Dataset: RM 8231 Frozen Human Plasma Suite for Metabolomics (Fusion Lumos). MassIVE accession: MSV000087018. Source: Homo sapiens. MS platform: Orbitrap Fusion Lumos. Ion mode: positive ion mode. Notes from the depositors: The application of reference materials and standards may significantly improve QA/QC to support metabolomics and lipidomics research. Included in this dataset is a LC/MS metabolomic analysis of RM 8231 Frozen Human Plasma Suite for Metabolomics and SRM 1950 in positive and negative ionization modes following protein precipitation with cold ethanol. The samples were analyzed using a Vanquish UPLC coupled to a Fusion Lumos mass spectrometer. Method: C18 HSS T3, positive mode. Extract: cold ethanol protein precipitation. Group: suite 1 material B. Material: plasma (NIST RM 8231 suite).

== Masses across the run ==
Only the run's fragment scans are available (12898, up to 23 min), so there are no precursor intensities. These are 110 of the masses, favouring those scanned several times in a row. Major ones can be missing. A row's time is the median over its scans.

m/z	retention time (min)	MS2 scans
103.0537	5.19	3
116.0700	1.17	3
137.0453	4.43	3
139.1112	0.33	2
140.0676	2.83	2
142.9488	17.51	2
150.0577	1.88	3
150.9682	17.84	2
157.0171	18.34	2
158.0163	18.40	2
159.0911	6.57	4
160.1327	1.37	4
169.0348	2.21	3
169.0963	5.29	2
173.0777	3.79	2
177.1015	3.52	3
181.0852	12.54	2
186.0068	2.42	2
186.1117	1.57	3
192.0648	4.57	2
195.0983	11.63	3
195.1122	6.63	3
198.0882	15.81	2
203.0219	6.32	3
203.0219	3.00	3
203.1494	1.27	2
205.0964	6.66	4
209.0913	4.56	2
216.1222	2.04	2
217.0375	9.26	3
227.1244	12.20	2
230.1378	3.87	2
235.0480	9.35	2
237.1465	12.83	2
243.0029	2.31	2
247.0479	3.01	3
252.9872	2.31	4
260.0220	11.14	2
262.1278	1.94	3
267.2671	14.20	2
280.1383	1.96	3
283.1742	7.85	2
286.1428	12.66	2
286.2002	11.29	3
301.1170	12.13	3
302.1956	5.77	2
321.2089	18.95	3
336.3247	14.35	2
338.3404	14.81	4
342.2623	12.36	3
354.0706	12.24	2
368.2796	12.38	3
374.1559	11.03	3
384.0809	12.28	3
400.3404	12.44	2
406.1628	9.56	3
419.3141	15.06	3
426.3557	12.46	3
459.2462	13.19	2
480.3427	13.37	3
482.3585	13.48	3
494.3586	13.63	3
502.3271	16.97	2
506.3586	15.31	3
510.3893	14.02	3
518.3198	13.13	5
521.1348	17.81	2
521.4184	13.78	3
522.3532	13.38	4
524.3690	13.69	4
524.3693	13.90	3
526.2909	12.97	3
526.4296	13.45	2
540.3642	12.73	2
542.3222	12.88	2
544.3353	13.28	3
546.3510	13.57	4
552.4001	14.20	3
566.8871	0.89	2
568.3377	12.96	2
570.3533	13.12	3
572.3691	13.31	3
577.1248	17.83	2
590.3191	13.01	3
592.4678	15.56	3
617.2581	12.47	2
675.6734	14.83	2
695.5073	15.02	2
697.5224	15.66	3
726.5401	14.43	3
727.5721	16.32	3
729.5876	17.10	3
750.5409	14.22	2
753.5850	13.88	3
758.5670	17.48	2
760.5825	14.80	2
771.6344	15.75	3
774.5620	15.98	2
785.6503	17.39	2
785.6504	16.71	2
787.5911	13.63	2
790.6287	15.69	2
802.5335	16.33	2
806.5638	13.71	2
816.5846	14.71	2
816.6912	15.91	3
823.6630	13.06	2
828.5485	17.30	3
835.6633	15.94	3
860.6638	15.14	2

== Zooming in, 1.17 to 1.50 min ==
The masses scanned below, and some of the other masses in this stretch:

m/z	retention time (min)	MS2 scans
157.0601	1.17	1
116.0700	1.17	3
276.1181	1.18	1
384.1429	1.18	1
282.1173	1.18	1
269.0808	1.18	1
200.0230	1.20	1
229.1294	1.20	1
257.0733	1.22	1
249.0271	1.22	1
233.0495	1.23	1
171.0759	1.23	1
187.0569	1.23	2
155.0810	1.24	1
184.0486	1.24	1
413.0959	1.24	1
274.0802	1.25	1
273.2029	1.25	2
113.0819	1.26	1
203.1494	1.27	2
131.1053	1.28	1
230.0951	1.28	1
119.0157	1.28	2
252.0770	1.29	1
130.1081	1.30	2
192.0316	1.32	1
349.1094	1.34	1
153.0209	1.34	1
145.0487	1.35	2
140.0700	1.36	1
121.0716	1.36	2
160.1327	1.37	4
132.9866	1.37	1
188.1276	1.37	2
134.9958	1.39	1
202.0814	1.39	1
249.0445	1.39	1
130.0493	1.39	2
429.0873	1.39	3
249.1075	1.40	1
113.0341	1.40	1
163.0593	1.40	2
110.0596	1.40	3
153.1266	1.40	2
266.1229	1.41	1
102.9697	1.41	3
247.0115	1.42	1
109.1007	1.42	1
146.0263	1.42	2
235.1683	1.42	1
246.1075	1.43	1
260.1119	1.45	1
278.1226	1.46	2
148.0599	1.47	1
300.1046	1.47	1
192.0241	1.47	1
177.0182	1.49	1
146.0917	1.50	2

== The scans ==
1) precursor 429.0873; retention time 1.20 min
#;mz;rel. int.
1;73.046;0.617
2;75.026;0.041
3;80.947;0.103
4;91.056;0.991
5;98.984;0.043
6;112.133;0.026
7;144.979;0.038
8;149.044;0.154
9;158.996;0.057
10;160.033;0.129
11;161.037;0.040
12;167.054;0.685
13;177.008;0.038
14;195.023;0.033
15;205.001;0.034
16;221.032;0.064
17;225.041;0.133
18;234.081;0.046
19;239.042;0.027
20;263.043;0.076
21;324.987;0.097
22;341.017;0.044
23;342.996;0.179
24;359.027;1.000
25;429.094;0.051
Reads as siloxane background ion.

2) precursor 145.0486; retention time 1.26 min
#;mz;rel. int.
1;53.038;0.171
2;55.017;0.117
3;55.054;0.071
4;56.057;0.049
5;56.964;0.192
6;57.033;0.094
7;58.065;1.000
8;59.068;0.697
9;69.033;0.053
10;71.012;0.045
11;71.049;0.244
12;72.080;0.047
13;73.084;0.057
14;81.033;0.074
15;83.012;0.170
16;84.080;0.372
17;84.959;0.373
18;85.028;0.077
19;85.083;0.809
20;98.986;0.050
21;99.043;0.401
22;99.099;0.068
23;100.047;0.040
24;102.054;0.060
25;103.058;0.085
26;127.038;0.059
Neutral losses: CH2O2 to 99.043, C2H2O3 to 71.049. By mass alone: 127.038 C6H7O3+, 99.043 C5H7O2+, 85.028 C4H5O2+, 83.012 C4H3O2+, 81.033 C5H5O+, 71.049 C4H7O+, 69.033 C4H5O+, 57.033 C3H5O+, 55.054 C4H7+, 55.017 C3H3O+, 53.038 C4H5+.

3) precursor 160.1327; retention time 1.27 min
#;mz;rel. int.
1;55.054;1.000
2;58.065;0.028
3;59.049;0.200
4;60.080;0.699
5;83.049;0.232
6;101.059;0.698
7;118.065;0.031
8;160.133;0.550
Composition C8H18NO2+; not identified further.
Fragment ions:
  55.054 = C4H7+
  59.049 = C3H7O+
  60.080 = C3H10N+
  83.049 = C5H7O+
  101.059 = C5H9O2+ loss of C3H9N
  160.133 = precursor

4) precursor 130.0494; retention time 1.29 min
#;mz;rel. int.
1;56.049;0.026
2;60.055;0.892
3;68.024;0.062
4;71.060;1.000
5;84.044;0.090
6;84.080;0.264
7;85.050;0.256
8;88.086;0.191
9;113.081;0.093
Composition C5H8NO3+; not identified further. This scan alone may not settle the call. Some main peaks are unassigned, so the spectrum may be mixed.

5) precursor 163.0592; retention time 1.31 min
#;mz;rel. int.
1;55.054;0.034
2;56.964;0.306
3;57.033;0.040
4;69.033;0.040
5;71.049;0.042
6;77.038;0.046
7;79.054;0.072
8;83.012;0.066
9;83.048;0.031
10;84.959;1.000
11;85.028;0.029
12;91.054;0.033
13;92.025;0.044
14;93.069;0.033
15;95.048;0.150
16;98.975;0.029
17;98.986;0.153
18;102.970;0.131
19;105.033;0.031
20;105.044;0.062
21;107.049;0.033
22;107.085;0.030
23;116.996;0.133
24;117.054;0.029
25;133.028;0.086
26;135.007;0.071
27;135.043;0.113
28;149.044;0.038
Ion formula probably C6H11O5+. Some main peaks are unassigned, so the spectrum may be mixed.

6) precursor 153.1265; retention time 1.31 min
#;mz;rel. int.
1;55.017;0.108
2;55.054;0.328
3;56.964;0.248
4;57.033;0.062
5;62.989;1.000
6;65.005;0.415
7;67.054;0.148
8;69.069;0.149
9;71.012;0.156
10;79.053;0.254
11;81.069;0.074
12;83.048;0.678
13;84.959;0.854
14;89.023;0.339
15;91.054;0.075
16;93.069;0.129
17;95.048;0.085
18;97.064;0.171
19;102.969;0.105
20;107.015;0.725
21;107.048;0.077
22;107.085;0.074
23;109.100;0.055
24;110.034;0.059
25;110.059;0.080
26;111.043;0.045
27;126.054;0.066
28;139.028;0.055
C10H17O+; most likely C10H16O as [M+H]+. No structure assigned. Some main peaks are unassigned, so the spectrum may be mixed.

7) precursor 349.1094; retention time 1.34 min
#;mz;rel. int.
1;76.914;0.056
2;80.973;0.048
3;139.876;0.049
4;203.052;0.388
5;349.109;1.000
Ion formula probably C12H22NaO10+.
Fragment ions:
  203.052 = C6H12NaO6+
  349.109 = precursor

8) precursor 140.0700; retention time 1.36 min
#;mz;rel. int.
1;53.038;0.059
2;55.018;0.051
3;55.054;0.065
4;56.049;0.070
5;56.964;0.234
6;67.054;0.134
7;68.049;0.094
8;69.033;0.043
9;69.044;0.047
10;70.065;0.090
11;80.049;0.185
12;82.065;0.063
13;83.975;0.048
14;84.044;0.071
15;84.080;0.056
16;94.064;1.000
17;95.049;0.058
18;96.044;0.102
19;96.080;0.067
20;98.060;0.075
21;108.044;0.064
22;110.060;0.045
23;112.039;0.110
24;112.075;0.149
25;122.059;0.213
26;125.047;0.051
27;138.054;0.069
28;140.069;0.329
Composition C7H10NO2+; not identified further.
Fragment ions:
  53.038 = C4H5+ loss of C3H5NO2
  55.018 = C3H3O+ loss of C4H7NO
  55.054 = C4H7+ loss of C3H3NO2
  56.049 = C3H6N+ loss of C4H4O2
  67.054 = C5H7+ loss of C2H3NO2
  68.049 = C4H6N+ loss of C3H4O2
  69.033 = C4H5O+ loss of C3H5NO
  70.065 = C4H8N+ loss of C3H2O2
  80.049 = C5H6N+ loss of C2H4O2
  82.065 = C5H8N+ loss of C2H2O2
  84.044 = C4H6NO+ loss of C3H4O
  84.080 = C5H10N+ loss of C2O2
  94.064 = C6H8N+ loss of CH2O2
  95.049 = C6H7O+ loss of CH3NO
  96.044 = C5H6NO+ loss of C2H4O
  96.080 = C6H10N+ loss of CO2
  98.060 = C5H8NO+ loss of C2H2O
  108.044 = C6H6NO+ loss of CH4O
  110.060 = C6H8NO+ loss of CH2O
  112.039 = C5H6NO2+ loss of C2H4
  112.075 = C6H10NO+ loss of CO
  122.059 = C7H8NO+ loss of H2O
  140.069 = precursor
Ranked candidates:
  deferiprone, Cc1c(O)c(=O)ccn1C as [M+H]+ (0.07)
  5-(hydroxymethyl)-1-methylpyrrole-2-carbaldehyde, Cn1c(C=O)ccc1CO as [M+H]+ (0.06)
  1,4-dimethylpyridin-1-ium-2,3-diol, Cc1cc[n+](C)c(O)c1O as [M+H]+ (0.03)
  something else (0.84)

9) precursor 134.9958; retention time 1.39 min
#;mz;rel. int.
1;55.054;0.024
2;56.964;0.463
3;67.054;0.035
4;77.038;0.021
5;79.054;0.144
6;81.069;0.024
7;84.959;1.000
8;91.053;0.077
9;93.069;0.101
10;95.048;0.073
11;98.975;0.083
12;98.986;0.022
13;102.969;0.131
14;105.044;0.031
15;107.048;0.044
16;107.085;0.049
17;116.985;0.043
Likely calcium adduct ion: CaC2H7O4+.

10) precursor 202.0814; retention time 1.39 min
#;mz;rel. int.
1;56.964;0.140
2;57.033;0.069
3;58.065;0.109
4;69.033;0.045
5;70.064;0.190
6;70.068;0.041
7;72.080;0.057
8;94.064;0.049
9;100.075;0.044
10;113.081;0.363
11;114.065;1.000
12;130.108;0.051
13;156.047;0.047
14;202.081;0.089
Ion formula probably C7H12N3O4+.
Fragment ions:
  57.033 = C3H5O+
  58.065 = C3H8N+
  69.033 = C4H5O+
  70.064 = C4H8N+
  72.080 = C4H10N+
  94.064 = C6H8N+
  100.075 = C5H10NO+
  114.065 = C4H8N3O+ loss of C3H4O3
  202.081 = precursor

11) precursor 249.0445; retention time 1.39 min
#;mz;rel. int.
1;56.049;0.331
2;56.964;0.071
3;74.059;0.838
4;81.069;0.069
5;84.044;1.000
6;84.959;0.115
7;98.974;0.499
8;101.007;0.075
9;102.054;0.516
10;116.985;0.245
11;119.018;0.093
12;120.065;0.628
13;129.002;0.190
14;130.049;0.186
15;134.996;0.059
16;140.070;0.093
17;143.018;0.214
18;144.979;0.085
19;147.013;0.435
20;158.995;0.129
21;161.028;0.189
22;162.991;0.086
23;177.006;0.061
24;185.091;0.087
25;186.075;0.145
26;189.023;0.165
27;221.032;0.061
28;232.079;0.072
Neutral losses: C2H4O2 to 189.023. By mass alone: 56.049 C3H6N+.

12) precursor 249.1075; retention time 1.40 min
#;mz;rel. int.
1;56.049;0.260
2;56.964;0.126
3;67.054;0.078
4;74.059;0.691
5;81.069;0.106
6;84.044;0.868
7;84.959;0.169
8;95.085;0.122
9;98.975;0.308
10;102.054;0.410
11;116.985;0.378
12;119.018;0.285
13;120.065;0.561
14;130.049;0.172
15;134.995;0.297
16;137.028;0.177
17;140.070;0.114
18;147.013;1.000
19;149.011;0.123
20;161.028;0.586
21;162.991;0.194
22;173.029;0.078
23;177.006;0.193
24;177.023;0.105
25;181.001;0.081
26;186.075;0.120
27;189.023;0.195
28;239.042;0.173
Composition C9H17N2O6+; not identified further. Some main peaks are unassigned, so the spectrum may be mixed.

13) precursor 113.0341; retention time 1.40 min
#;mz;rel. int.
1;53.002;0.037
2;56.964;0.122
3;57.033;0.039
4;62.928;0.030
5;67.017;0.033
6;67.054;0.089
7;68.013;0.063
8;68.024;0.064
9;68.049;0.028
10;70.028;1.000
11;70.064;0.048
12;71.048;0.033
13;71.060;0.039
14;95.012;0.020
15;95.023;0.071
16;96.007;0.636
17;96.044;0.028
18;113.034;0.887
Tentatively Uracil, O=c1cc[nH]c(=O)[nH]1 (C4H4N2O2, [M+H]+). Likely class: Diazines.
Fragment ions:
  68.013 = C3H2NO+ loss of CH3NO
  70.028 = C3H4NO+ loss of HNCO
  95.023 = C4H3N2O+ loss of H2O
  96.007 = C4H2NO2+ loss of NH3
  113.034 = precursor
Ranked candidates for C4H4N2O2 [M+H]+:
  Uracil, O=c1cc[nH]c(=O)[nH]1 (0.61)
  something else (0.39)

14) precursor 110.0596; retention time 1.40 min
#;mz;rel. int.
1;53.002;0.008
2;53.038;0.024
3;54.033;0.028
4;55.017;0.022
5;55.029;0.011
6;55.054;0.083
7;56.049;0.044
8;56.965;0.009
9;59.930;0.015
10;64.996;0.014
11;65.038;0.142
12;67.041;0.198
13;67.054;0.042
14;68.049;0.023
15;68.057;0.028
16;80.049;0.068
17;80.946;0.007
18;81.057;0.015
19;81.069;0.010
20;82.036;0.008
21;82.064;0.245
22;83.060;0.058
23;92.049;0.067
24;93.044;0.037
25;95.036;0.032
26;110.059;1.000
Composition C6H8NO+; not identified further. Possibly formed in the source.
Fragment ions:
  53.038 = C4H5+ loss of C2H3NO
  54.033 = C3H4N+ loss of C3H4O
  55.017 = C3H3O+ loss of C3H5N
  55.054 = C4H7+ loss of C2HNO
  56.049 = C3H6N+ loss of C3H2O
  65.038 = C5H5+ loss of CH3NO
  67.054 = C5H7+ loss of HNCO
  68.049 = C4H6N+ loss of C2H2O
  80.049 = C5H6N+ loss of CH2O
  82.064 = C5H8N+ loss of CO
  92.049 = C6H6N+ loss of H2O
  95.036 = C5H5NO+•
  110.059 = precursor

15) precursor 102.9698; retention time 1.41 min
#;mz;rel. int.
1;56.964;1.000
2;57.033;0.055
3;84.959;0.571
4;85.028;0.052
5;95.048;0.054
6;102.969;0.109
Likely calcium adduct ion: CaCH3O3+.

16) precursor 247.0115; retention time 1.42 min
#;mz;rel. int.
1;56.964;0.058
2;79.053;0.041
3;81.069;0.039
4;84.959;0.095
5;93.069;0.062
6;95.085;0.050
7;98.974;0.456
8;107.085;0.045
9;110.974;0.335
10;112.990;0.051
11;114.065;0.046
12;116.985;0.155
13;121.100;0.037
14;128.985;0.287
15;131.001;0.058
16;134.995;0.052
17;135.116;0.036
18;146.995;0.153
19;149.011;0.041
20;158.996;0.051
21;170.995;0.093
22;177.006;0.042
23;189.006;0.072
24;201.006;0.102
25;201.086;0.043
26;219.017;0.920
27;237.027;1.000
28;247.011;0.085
Likely calcium adduct ion: CaC7H11O7+.

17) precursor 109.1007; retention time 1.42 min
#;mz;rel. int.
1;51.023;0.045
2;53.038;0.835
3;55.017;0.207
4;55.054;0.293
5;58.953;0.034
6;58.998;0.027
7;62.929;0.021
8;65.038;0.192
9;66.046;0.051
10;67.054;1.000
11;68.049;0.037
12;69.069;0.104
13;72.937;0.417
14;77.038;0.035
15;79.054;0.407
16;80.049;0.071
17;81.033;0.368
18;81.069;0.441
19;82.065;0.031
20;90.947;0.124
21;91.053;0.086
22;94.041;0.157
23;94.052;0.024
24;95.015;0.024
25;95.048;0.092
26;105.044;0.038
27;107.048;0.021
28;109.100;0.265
Composition C8H13+; not identified further. Possibly formed in the source.
Fragment ions:
  51.023 = C4H3+ loss of C4H10
  53.038 = C4H5+ loss of C4H8
  55.054 = C4H7+ loss of C4H6
  65.038 = C5H5+ loss of C3H8
  67.054 = C5H7+ loss of C3H6
  69.069 = C5H9+ loss of C3H4
  79.054 = C6H7+ loss of C2H6
  81.069 = C6H9+ loss of C2H4
  109.100 = precursor

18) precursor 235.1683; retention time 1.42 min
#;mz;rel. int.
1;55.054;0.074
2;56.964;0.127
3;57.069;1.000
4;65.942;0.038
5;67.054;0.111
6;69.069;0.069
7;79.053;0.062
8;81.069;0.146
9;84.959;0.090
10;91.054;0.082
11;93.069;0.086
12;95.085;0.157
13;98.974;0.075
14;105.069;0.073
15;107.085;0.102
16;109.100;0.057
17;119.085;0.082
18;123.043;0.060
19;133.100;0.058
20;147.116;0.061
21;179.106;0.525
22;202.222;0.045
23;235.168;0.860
Tentatively 3,5-Ditert-butyl-4-hydroxybenzaldehyde, CC(C)(C)c1cc(C=O)cc(C(C)(C)C)c1O or a related isomer (C15H22O2, [M+H]+).
Fragment ions:
  55.054 = C4H7+
  57.069 = C4H9+
  67.054 = C5H7+
  69.069 = C5H9+
  79.053 = C6H7+
  81.069 = C6H9+
  91.054 = C7H7+
  93.069 = C7H9+
  95.085 = C7H11+
  105.069 = C8H9+
  107.085 = C8H11+
  109.100 = C8H13+
  119.085 = C9H11+
  123.043 = C7H7O2+
  133.100 = C10H13+
  147.116 = C11H15+ loss of C4H8O2
  179.106 = C11H15O2+ loss of C4H8
  235.168 = precursor
Ranked candidates for C15H22O2 [M+H]+:
  3,5-Ditert-butyl-4-hydroxybenzaldehyde, CC(C)(C)c1cc(C=O)cc(C(C)(C)C)c1O (0.36)
  3,5-Di-tert-butylsalicylaldehyde, CC(C)(C)c1cc(C=O)c(O)c(C(C)(C)C)c1 (0.12)
  something else (0.52)

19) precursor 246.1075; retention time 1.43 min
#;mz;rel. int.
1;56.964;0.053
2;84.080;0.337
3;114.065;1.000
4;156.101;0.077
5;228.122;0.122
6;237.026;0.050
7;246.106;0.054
C9H16N3O5+; most likely C9H15N3O5 as [M+H]+. No structure assigned.
Fragment ions:
  84.080 = C5H10N+
  114.065 = C4H8N3O+
  156.101 = C8H14NO2+ loss of CH2N2O3
  246.106 = precursor

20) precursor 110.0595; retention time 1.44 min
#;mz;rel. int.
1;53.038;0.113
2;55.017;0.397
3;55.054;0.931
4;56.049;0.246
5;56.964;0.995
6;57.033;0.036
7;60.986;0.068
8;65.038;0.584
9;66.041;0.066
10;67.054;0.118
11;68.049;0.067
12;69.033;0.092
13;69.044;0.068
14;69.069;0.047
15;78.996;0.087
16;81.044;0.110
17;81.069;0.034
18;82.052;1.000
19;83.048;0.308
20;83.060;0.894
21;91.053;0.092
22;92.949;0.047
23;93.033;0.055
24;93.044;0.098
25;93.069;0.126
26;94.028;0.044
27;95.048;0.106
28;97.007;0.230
Composition C6H8NO+; not identified further. This scan alone may not settle the call. Some main peaks are unassigned, so the spectrum may be mixed.

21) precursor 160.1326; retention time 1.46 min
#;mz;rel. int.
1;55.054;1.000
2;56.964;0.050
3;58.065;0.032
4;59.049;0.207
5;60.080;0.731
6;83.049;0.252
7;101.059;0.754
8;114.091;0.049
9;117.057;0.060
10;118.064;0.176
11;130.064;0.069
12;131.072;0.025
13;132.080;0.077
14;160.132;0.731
Composition C8H18NO2+; not identified further.
Fragment ions:
  55.054 = C4H7+
  59.049 = C3H7O+
  60.080 = C3H10N+
  83.049 = C5H7O+
  101.059 = C5H9O2+ loss of C3H9N
  114.091 = C6H12NO+ loss of C2H6O
  160.132 = precursor

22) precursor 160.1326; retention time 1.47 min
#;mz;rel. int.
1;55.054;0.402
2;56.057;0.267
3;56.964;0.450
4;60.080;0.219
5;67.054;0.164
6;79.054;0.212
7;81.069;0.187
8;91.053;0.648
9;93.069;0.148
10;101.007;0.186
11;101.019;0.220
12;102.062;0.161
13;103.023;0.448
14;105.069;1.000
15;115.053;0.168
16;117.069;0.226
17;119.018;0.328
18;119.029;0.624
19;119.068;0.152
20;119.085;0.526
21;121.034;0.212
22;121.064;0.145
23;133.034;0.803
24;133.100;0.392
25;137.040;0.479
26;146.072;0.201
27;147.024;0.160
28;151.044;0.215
Ion formula probably C8H18NO2+. Some main peaks are unassigned, so the spectrum may be mixed.

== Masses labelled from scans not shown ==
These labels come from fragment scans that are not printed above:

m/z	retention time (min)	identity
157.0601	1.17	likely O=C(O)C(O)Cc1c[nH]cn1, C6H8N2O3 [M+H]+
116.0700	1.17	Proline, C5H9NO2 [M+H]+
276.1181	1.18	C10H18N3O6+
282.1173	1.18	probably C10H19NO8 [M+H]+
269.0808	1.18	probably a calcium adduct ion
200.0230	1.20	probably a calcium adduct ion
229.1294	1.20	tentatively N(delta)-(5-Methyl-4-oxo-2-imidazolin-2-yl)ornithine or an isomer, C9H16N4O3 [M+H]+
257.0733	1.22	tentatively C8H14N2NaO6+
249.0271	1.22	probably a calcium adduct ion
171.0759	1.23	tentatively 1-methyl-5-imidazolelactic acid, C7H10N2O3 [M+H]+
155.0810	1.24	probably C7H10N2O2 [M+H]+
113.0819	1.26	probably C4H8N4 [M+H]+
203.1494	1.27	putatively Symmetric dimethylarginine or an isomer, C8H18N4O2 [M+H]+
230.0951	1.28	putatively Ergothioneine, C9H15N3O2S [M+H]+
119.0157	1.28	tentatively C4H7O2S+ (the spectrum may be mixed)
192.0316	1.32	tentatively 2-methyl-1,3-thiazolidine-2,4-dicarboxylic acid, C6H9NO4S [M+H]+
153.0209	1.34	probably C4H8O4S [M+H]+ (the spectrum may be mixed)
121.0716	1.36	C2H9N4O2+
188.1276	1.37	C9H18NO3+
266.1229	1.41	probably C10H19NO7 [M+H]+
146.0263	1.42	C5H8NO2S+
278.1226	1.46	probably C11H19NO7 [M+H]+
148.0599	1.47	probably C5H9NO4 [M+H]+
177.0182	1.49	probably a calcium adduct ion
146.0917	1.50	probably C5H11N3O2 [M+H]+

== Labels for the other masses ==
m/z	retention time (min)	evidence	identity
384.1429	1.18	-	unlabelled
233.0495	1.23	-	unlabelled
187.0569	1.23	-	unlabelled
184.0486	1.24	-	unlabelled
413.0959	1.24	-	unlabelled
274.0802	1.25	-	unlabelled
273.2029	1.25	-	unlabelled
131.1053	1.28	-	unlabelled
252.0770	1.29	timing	probably [M+Na]+ of the molecule that gives 230.0951 (putatively Ergothioneine)
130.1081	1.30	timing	probably [M+NH4]+ of the molecule that gives 113.0819 (C4H8N4)
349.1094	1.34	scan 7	tentatively C12H22NaO10+
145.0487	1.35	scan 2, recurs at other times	unlabelled (perhaps background, or a peak's tail)
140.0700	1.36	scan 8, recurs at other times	C7H10NO2+ (perhaps background, or a peak's tail)
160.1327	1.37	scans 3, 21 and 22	C8H18NO2+
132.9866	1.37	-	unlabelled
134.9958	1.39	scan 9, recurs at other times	probably a calcium adduct ion (perhaps background, or a peak's tail)
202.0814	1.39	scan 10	tentatively C7H12N3O4+
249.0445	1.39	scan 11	unlabelled
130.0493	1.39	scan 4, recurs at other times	probably C5H8NO3+ (the spectrum may be mixed) (perhaps background, or a peak's tail)
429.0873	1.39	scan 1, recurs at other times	probably a siloxane background ion (perhaps background, or a peak's tail)
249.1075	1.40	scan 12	probably C9H17N2O6+ (the spectrum may be mixed)
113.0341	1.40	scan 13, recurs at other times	tentatively Uracil, C4H4N2O2 [M+H]+ (perhaps background, or a peak's tail)
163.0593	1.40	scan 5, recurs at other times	tentatively C6H11O5+ (the spectrum may be mixed) (perhaps background, or a peak's tail)
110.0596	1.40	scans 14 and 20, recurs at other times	C6H8NO+ (perhaps background, or a peak's tail)
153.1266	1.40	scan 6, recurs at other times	probably C10H16O [M+H]+ (the spectrum may be mixed) (perhaps background, or a peak's tail)
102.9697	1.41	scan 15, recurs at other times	probably a calcium adduct ion (perhaps background, or a peak's tail)
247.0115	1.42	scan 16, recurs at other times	probably a calcium adduct ion (perhaps background, or a peak's tail)
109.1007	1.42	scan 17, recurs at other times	C8H13+ (perhaps background, or a peak's tail)
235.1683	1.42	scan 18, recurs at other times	tentatively 3,5-Ditert-butyl-4-hydroxybenzaldehyde or an isomer, C15H22O2 [M+H]+, usually a lab contaminant (perhaps background, or a peak's tail)
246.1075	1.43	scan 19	probably C9H15N3O5 [M+H]+
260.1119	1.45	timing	probably [M+H-H2O]+ of the molecule that gives 278.1226 (C11H19NO7)
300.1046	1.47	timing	probably [M+Na]+ of the molecule that gives 278.1226 (C11H19NO7)
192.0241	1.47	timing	probably [M+2Na-H]+ of the molecule that gives 148.0599 (C5H9NO4)

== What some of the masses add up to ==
- At 1.26 min, 2 masses probably come from one molecule, C4H8N4: 113.0819 [M+H]+ and 130.1081 [M+NH4]+.
- At 1.28 min, 2 masses probably come from one molecule, putatively Ergothioneine (C9H15N3O2S): 230.0951 [M+H]+ and 252.0770 [M+Na]+.
- At 1.46 min, 3 masses probably come from one molecule, C11H19NO7: 278.1226 [M+H]+, 300.1046 [M+Na]+ and 260.1119 [M+H-H2O]+.
- At 1.47 min, 2 masses probably come from one molecule, C5H9NO4: 148.0599 [M+H]+ and 192.0241 [M+2Na-H]+.